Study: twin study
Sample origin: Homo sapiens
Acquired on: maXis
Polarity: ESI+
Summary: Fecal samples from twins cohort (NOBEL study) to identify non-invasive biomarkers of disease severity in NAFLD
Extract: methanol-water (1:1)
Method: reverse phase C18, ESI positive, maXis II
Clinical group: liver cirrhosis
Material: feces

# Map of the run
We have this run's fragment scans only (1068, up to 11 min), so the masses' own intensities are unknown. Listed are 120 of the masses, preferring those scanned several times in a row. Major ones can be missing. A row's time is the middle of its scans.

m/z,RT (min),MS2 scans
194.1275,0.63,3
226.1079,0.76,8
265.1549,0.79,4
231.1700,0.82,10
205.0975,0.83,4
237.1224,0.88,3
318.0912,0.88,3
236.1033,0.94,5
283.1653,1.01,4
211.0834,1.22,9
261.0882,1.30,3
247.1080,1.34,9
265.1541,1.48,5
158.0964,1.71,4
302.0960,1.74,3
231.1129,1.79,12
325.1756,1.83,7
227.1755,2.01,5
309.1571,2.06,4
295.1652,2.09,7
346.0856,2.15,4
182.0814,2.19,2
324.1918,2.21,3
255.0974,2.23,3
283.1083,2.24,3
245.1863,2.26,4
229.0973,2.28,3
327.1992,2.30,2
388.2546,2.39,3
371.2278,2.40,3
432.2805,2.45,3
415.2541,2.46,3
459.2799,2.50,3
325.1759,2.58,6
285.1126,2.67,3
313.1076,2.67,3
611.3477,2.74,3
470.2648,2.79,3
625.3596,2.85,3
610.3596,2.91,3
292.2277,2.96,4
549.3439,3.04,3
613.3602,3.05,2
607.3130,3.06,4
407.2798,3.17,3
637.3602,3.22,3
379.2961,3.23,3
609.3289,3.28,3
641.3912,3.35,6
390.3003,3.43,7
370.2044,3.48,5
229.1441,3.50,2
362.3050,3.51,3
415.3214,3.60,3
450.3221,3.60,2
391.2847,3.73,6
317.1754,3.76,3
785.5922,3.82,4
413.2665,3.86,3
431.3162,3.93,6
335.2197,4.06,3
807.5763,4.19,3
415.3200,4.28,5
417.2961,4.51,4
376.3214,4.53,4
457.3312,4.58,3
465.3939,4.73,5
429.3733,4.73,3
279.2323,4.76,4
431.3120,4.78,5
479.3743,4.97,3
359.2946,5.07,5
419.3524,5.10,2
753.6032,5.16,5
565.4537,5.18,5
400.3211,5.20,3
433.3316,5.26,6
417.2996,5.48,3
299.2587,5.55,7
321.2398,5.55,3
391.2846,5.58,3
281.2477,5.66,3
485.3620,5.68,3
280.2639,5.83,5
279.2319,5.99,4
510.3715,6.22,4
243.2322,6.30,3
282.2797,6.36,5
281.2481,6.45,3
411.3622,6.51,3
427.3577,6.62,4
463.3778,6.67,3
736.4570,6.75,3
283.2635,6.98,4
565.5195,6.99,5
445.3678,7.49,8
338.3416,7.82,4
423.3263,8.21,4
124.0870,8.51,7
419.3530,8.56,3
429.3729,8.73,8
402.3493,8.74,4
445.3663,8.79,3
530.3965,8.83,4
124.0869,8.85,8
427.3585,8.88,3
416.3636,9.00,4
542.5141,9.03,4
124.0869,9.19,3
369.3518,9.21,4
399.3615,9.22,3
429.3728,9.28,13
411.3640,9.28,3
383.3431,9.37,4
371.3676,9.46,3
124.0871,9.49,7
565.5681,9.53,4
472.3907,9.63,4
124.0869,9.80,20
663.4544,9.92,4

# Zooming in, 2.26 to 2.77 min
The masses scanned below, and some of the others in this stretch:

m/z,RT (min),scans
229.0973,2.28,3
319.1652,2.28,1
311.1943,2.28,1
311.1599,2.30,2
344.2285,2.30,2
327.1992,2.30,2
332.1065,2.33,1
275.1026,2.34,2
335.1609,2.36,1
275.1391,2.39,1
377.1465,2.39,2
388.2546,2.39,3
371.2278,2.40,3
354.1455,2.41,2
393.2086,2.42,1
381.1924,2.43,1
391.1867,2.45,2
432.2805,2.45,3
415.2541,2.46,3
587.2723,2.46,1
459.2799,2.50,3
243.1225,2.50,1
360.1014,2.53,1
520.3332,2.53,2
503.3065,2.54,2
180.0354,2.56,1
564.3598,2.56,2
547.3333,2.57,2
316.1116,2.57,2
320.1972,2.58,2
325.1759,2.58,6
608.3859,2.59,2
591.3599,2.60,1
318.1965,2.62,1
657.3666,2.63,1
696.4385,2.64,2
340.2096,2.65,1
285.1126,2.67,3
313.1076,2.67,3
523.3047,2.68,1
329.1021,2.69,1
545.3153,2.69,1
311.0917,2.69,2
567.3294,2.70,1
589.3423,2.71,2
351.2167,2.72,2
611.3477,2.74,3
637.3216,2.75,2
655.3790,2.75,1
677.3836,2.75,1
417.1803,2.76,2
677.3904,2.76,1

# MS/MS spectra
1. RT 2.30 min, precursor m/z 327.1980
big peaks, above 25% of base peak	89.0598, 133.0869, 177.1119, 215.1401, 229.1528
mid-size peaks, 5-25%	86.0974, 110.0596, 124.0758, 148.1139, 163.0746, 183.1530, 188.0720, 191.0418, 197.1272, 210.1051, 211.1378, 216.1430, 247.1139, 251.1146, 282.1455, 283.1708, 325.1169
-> Small ions: 124.0758 C7H10NO+, 89.0598 C4H9O2+. Commonly read as 89.0598 (polyethylene glycol unit), though other structures fit.

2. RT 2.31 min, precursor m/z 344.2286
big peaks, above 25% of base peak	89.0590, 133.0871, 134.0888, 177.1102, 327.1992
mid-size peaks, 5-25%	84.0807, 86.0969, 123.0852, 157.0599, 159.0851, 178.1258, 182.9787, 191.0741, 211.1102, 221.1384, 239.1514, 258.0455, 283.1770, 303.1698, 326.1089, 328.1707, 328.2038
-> Tentative composition C14H34NO8+.

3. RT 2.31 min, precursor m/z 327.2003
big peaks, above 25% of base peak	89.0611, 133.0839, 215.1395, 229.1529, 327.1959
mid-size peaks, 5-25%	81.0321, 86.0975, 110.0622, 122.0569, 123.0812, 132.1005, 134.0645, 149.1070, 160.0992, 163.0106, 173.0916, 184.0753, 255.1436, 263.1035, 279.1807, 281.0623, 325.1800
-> Small ions: 173.0916 C7H13N2O3+, 123.0812 C8H11O+.

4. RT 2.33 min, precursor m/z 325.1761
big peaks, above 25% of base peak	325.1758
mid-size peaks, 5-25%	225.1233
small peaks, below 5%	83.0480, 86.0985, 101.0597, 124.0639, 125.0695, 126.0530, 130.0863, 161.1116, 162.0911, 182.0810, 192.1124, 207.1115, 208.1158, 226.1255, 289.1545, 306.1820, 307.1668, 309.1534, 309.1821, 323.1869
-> Ion formula C16H25N2O5+; adduct and structure open. This scan alone may not settle the call. Confidence 0.91.
Assigned peaks:
  101.0597 = C5H9O2+
  124.0639 = C6H8N2O+•
  130.0863 = C6H12NO2+
  162.0911 = C10H12NO+
  182.0810 = C9H12NO3+
  225.1233 = C11H17N2O3+
  289.1545 = C16H21N2O3+ (loss of 2 H2O)
  307.1668 = C16H23N2O4+ (loss of H2O)
  325.1758 = C16H25N2O5+ precursor

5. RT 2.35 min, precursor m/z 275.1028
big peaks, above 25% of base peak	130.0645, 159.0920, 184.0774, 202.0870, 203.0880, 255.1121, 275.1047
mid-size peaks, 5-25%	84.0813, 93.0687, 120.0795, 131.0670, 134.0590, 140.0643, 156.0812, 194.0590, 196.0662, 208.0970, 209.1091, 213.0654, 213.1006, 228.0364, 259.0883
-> Ion C14H15N2O4+, likely [M+H]+ of C14H14N2O4; structure open.

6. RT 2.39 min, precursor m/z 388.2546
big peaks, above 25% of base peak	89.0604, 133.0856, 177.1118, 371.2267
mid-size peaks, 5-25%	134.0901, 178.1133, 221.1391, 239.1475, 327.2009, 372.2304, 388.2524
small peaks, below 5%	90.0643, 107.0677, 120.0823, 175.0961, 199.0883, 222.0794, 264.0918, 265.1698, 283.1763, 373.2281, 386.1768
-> Likely Octaethylene glycol, OCCOCCOCCOCCOCCOCCOCCOCCO (C16H34O9, [M+NH4]+). Confidence 0.89. Likely class: Organooxygen compounds.
Assigned peaks:
  89.0604 = C4H9O2+
  133.0856 = C6H13O3+
  177.1118 = C8H17O4+
  283.1763 = C12H27O7+
  327.2009 = C14H31O8+ (loss of C2H7NO)
  371.2267 = C16H35O9+ (loss of NH3)
  388.2524 = C16H38NO9+ precursor
Candidates for C16H34O9 [M+NH4]+, with the chance of each:
  Octaethylene glycol, OCCOCCOCCOCCOCCOCCOCCOCCO (0.89)
  something else (0.11)

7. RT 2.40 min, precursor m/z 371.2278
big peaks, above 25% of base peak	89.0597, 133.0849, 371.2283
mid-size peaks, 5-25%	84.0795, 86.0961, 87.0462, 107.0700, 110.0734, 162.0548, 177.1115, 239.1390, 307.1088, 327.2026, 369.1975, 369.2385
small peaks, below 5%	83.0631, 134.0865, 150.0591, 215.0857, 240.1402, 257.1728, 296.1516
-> Appears at about the same time as scan 6, and together they fit one molecule, C16H34O9, as [M+NH4]+ there and [M+H]+ here. That would make the ion C16H35O9+.
Assigned peaks:
  89.0597 = C4H9O2+
  107.0700 = C4H11O3+
  177.1115 = C8H17O4+
  327.2026 = C14H31O8+ (loss of C2H4O)
  371.2283 = C16H35O9+ precursor

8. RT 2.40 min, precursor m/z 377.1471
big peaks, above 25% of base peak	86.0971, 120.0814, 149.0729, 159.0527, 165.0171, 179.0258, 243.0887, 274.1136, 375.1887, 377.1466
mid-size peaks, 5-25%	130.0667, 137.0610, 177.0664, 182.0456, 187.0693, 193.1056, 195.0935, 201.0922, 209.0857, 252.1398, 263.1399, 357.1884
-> Tentative composition C20H22N2NaO4+.

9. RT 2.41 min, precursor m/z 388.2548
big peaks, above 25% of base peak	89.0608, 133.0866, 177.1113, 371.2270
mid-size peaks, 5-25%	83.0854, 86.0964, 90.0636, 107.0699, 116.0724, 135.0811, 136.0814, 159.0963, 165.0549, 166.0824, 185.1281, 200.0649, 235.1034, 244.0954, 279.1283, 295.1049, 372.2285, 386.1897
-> Likely Octaethylene glycol, OCCOCCOCCOCCOCCOCCOCCOCCO (C16H34O9, [M+NH4]+).

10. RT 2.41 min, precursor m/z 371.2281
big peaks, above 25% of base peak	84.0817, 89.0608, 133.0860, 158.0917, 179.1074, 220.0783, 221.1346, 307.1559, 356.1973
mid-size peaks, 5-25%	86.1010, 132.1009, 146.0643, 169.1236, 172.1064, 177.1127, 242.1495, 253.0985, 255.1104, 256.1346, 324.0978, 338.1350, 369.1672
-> Elutes with scan 6, and together they fit one molecule, C16H34O9, as [M+NH4]+ there and [M+H]+ here. Going by this scan only: Small ions: 133.0860 C6H13O3+. Commonly read as 133.0860 (polyethylene glycol unit), though other structures fit.

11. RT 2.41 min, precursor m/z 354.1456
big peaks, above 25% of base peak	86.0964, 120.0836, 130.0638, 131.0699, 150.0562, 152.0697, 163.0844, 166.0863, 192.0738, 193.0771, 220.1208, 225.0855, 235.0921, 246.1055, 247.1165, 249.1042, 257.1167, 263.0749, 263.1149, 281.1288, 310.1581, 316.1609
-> Small ions: 86.0964 C5H12N+. Commonly read as 86.0964 (leucine or isoleucine immonium), though other structures fit.

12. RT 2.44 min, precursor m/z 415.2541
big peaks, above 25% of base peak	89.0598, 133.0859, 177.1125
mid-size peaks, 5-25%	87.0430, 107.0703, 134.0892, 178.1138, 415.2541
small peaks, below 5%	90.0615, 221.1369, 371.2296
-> Neutral formula C18H38O10 ([M+H]+); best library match Nonaethylene glycol, SMILES OCCOCCOCCOCCOCCOCCOCCOCCOCCO. (Organic oxygen compounds / Organooxygen compounds).
Assigned peaks:
  89.0598 = C4H9O2+
  107.0703 = C4H11O3+
  133.0859 = C6H13O3+
  177.1125 = C8H17O4+
  415.2541 = C18H39O10+ precursor

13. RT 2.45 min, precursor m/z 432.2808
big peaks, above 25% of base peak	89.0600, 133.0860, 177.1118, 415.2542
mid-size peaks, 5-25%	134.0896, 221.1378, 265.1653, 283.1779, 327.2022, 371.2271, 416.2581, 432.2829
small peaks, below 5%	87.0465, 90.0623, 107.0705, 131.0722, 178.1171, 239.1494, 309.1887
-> Appears at about the same time as scan 12, and the two masses fit one molecule, C18H38O10, as [M+H]+ there and [M+NH4]+ here. Likely Nonaethylene glycol, OCCOCCOCCOCCOCCOCCOCCOCCOCCO (C18H38O10, [M+NH4]+). Confidence 0.86. Likely class: Organooxygen compounds.
Assigned peaks:
  89.0600 = C4H9O2+
  107.0705 = C4H11O3+
  133.0860 = C6H13O3+
  177.1118 = C8H17O4+
  221.1378 = C10H21O5+
  239.1494 = C10H23O6+
  327.2022 = C14H31O8+
  371.2271 = C16H35O9+ (loss of C2H7NO)
  415.2542 = C18H39O10+ (loss of NH3)
  432.2829 = C18H42NO10+ precursor
Candidates for C18H38O10 [M+NH4]+, with the chance of each:
  Nonaethylene glycol, OCCOCCOCCOCCOCCOCCOCCOCCOCCO (0.86)
  something else (0.14)

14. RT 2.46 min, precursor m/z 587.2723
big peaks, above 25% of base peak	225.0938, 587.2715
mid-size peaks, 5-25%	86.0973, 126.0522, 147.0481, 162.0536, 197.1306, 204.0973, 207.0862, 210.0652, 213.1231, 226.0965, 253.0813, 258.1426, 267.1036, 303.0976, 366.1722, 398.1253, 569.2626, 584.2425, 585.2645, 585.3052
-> Losses from the precursor: H2O to 569.2626.

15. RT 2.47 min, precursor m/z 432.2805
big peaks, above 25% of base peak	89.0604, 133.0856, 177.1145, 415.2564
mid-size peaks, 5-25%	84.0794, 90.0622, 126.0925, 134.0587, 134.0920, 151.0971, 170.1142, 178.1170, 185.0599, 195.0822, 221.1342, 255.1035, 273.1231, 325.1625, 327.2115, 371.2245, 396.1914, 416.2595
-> Elutes with scan 12, and together they fit one molecule, C18H38O10, as [M+H]+ there and [M+NH4]+ here. The ion is then C18H42NO10+.
Assigned peaks:
  89.0604 = C4H9O2+
  133.0856 = C6H13O3+
  151.0971 = C6H15O4+
  177.1145 = C11H15NO+•
  185.0599 = C12H9O2+

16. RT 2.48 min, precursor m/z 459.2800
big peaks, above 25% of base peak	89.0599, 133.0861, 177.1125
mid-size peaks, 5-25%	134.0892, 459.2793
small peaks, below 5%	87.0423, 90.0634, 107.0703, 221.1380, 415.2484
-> C20H42O11, [M+H]+: decaethylene glycol or an isomer (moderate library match). OCCOCCOCCOCCOCCOCCOCCOCCOCCOCCO. Class: Organooxygen compounds.
Assigned peaks:
  89.0599 = C4H9O2+
  107.0703 = C4H11O3+
  133.0861 = C6H13O3+
  177.1125 = C8H17O4+
  221.1380 = C10H21O5+
  459.2793 = C20H43O11+ precursor

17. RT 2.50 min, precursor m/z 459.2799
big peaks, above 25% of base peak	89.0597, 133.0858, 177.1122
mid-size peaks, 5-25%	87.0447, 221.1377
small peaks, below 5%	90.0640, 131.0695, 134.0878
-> Level 3: C20H42O11 | [M+H]+ | decaethylene glycol or isomer | OCCOCCOCCOCCOCCOCCOCCOCCOCCOCCO. Class: Organooxygen compounds.
Assigned peaks:
  87.0447 = C4H7O2+
  89.0597 = C4H9O2+
  131.0695 = C6H11O3+
  133.0858 = C6H13O3+
  177.1122 = C8H17O4+
  221.1377 = C10H21O5+

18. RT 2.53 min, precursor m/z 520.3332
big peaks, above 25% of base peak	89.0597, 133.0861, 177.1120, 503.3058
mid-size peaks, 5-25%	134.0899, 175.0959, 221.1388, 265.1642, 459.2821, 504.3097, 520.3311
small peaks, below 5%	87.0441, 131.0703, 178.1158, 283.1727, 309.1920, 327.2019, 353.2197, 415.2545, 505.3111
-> Level 3: C22H46O12 | [M+NH4]+ | undecaethylene glycol or isomer | OCCOCCOCCOCCOCCOCCOCCOCCOCCOCCOCCO. Belongs to Organic oxygen compounds / Organooxygen compounds.
Assigned peaks:
  87.0441 = C4H7O2+
  89.0597 = C4H9O2+
  131.0703 = C6H11O3+
  133.0861 = C6H13O3+
  175.0959 = C8H15O4+
  177.1120 = C8H17O4+
  221.1388 = C10H21O5+
  503.3058 = C22H47O12+ (loss of NH3)
  520.3311 = C22H50NO12+ precursor

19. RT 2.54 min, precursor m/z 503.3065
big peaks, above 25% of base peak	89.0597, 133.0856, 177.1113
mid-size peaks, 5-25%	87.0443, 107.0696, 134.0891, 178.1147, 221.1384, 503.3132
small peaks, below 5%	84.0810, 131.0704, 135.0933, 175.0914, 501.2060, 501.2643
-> Elutes with scan 18, and together they fit one molecule, C22H46O12, as [M+NH4]+ there and [M+H]+ here. Level 2: undecaethylene glycol | C22H46O12 | [M+H]+ | OCCOCCOCCOCCOCCOCCOCCOCCOCCOCCOCCO. Belongs to Organic oxygen compounds > Organooxygen compounds.
Assigned peaks:
  87.0443 = C4H7O2+
  89.0597 = C4H9O2+
  107.0696 = C4H11O3+
  131.0704 = C6H11O3+
  133.0856 = C6H13O3+
  177.1113 = C8H17O4+
  221.1384 = C10H21O5+

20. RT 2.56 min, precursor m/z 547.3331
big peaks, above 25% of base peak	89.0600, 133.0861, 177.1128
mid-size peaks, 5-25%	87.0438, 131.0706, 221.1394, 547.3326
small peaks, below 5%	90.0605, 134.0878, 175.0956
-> Likely dodecaethylene glycol, OCCOCCOCCOCCOCCOCCOCCOCCOCCOCCOCCOCCO (C24H50O13, [M+H]+). Confidence 0.70. Likely class: Organooxygen compounds.
Assigned peaks:
  87.0438 = C4H7O2+
  89.0600 = C4H9O2+
  131.0706 = C6H11O3+
  133.0861 = C6H13O3+
  177.1128 = C8H17O4+
  221.1394 = C10H21O5+
  547.3326 = C24H51O13+ precursor
Candidates for C24H50O13 [M+H]+, with the chance of each:
  dodecaethylene glycol, OCCOCCOCCOCCOCCOCCOCCOCCOCCOCCOCCOCCO (0.70)
  something else (0.30)

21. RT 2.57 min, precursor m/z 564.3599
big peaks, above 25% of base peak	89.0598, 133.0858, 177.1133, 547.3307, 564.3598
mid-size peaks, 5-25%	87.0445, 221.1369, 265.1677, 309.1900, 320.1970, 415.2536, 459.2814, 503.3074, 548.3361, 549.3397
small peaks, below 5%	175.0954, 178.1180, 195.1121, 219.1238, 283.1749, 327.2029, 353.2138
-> Elutes with scan 20, and the two masses fit one molecule, C24H50O13, as [M+H]+ there and [M+NH4]+ here. C24H50O13, seen as [M+NH4]+; assigned to dodecaethylene glycol, OCCOCCOCCOCCOCCOCCOCCOCCOCCOCCOCCOCCO. Confidence 0.97. Likely class: Organooxygen compounds.
Assigned peaks:
  87.0445 = C4H7O2+
  89.0598 = C4H9O2+
  133.0858 = C6H13O3+
  219.1238 = C10H19O5+
  283.1749 = C12H27O7+
  309.1900 = C14H29O7+
  327.2029 = C14H31O8+
  415.2536 = C18H39O10+
  459.2814 = C20H43O11+
  503.3074 = C22H47O12+ (loss of C2H7NO)
  547.3307 = C24H51O13+ (loss of NH3)
  564.3598 = C24H54NO13+ precursor
Candidates for C24H50O13 [M+NH4]+, with the chance of each:
  dodecaethylene glycol, OCCOCCOCCOCCOCCOCCOCCOCCOCCOCCOCCOCCO (0.97)
  something else (0.03)

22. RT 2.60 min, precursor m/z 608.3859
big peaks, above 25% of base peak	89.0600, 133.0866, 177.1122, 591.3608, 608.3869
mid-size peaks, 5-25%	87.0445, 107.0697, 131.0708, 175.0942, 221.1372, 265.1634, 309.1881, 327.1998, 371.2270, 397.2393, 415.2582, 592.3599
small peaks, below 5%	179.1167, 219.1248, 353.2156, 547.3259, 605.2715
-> C26H54O14, [M+NH4]+: HO-PEG13-OH or an isomer (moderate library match). OCCOCCOCCOCCOCCOCCOCCOCCOCCOCCOCCOCCOCCO.
Assigned peaks:
  87.0445 = C4H7O2+
  89.0600 = C4H9O2+
  133.0866 = C6H13O3+
  177.1122 = C8H17O4+
  608.3869 = C26H58NO14+ precursor

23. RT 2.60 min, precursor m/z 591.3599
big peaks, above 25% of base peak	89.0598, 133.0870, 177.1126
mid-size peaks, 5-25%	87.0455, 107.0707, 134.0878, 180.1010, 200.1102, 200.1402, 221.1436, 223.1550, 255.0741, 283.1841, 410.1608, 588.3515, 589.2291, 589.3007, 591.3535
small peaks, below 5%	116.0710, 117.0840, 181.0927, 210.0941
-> Appears at about the same time as scan 22, and the two masses fit one molecule, C26H54O14, as [M+NH4]+ there and [M+H]+ here. Likely HO-PEG13-OH, OCCOCCOCCOCCOCCOCCOCCOCCOCCOCCOCCOCCOCCO (C26H54O14, [M+H]+). Confidence 0.83. Likely class: Organooxygen compounds.
Assigned peaks:
  89.0598 = C4H9O2+
  107.0707 = C4H11O3+
  133.0870 = C6H13O3+
  177.1126 = C8H17O4+
  223.1550 = C10H23O5+
  591.3535 = C26H55O14+ precursor
Candidates for C26H54O14 [M+H]+, with the chance of each:
  HO-PEG13-OH, OCCOCCOCCOCCOCCOCCOCCOCCOCCOCCOCCOCCOCCO (0.83)
  something else (0.17)

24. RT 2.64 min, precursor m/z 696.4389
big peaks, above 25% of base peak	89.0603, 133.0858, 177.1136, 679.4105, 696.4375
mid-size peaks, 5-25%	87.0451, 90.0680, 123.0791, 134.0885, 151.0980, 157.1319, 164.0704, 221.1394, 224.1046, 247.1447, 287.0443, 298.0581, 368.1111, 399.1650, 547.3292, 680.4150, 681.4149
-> C30H62O16, seen as [M+NH4]+; assigned to HO-PEG15-OH, OCCOCCOCCOCCOCCOCCOCCOCCOCCOCCOCCOCCOCCOCCOCCO. Confidence 0.91. Likely class: Organooxygen compounds.
Assigned peaks:
  89.0603 = C4H9O2+
  133.0858 = C6H13O3+
  164.0704 = C9H10NO2+
  221.1394 = C10H21O5+
  224.1046 = C12H16O4+•
  679.4105 = C30H63O16+ (loss of NH3)
  696.4375 = C30H66NO16+ precursor
Candidates for C30H62O16 [M+NH4]+, with the chance of each:
  HO-PEG15-OH, OCCOCCOCCOCCOCCOCCOCCOCCOCCOCCOCCOCCOCCOCCOCCO (0.91)
  something else (0.09)

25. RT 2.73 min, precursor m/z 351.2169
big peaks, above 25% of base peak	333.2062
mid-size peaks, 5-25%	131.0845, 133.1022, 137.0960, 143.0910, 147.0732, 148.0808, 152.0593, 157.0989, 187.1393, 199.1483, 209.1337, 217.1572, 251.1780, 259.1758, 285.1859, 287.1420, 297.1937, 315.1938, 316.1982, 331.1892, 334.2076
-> Ion formula C20H31O5+; adduct and structure open. Confidence 0.99.
Assigned peaks:
  133.1022 = C10H13+
  137.0960 = C9H13O+
  199.1483 = C15H19+
  285.1859 = C19H25O2+
  333.2062 = C20H29O4+ (loss of H2O)

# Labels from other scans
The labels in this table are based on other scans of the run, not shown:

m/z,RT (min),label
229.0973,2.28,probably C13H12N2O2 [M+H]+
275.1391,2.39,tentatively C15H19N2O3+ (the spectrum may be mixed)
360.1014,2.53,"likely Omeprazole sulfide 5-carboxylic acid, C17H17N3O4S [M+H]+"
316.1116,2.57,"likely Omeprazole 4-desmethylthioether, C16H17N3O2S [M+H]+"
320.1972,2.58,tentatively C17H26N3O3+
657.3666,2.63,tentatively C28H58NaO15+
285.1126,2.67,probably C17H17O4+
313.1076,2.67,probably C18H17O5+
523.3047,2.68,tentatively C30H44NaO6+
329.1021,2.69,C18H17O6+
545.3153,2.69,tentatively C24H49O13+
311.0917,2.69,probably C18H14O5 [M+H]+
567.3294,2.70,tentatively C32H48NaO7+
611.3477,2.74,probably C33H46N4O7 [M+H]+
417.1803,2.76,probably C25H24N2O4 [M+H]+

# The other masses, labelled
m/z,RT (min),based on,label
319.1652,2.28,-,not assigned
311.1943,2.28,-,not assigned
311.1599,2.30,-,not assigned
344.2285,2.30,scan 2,tentatively C14H34NO8+
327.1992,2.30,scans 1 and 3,not assigned
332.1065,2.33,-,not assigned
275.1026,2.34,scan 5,probably C14H14N2O4 [M+H]+
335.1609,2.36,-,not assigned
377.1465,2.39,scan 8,tentatively C20H22N2NaO4+
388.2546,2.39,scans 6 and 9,"likely Octaethylene glycol, C16H34O9 [M+NH4]+, usually a lab contaminant"
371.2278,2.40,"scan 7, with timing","probably [M+H]+ of the molecule that gives 388.2546 (likely Octaethylene glycol), usually a lab contaminant"
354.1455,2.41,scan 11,not assigned
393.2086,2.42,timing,"probably [M+Na]+ of the molecule that gives 388.2546 (likely Octaethylene glycol), usually a lab contaminant"
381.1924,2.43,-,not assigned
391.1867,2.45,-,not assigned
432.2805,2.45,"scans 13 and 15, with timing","probably [M+NH4]+ of the molecule that gives 415.2541 (putatively Nonaethylene glycol), usually a lab contaminant"
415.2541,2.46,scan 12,"putatively Nonaethylene glycol, C18H38O10 [M+H]+, usually a lab contaminant"
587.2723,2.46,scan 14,not assigned
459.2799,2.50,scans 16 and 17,"tentatively decaethylene glycol or an isomer, C20H42O11 [M+H]+, usually a lab contaminant"
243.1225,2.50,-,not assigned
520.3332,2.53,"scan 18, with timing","probably [M+NH4]+ of the molecule that gives 503.3065 (putatively undecaethylene glycol), usually a lab contaminant"
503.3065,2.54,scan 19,"putatively undecaethylene glycol, C22H46O12 [M+H]+, usually a lab contaminant"
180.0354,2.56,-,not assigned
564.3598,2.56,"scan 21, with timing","probably [M+NH4]+ of the molecule that gives 547.3333 (likely dodecaethylene glycol), usually a lab contaminant"
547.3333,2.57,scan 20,"likely dodecaethylene glycol, C24H50O13 [M+H]+, usually a lab contaminant"
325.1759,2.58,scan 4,probably C16H25N2O5+
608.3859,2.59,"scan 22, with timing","probably [M+NH4]+ of the molecule that gives 591.3599 (likely HO-PEG13-OH), usually a lab contaminant"
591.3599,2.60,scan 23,"likely HO-PEG13-OH, C26H54O14 [M+H]+, usually a lab contaminant"
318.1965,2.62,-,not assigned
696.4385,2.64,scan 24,"HO-PEG15-OH, C30H62O16 [M+NH4]+, usually a lab contaminant"
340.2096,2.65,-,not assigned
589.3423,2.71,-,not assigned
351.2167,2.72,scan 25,C20H31O5+
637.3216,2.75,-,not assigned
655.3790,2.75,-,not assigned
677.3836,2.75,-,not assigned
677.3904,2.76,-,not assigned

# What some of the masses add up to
- At 2.39 min, 3 masses probably come from one molecule, likely Octaethylene glycol (C16H34O9), usually a lab contaminant: 388.2546 [M+NH4]+, 371.2278 [M+H]+ and 393.2086 [M+Na]+.
- At 2.46 min, 2 masses probably come from one molecule, putatively Nonaethylene glycol (C18H38O10), usually a lab contaminant: 415.2541 [M+H]+ and 432.2805 [M+NH4]+.
- At 2.54 min, 2 masses probably come from one molecule, putatively undecaethylene glycol (C22H46O12), usually a lab contaminant: 503.3065 [M+H]+ and 520.3332 [M+NH4]+.
- At 2.57 min, 2 masses probably come from one molecule, likely dodecaethylene glycol (C24H50O13), usually a lab contaminant: 547.3333 [M+H]+ and 564.3598 [M+NH4]+.
- At 2.60 min, 2 masses probably come from one molecule, likely HO-PEG13-OH (C26H54O14), usually a lab contaminant: 591.3599 [M+H]+ and 608.3859 [M+NH4]+.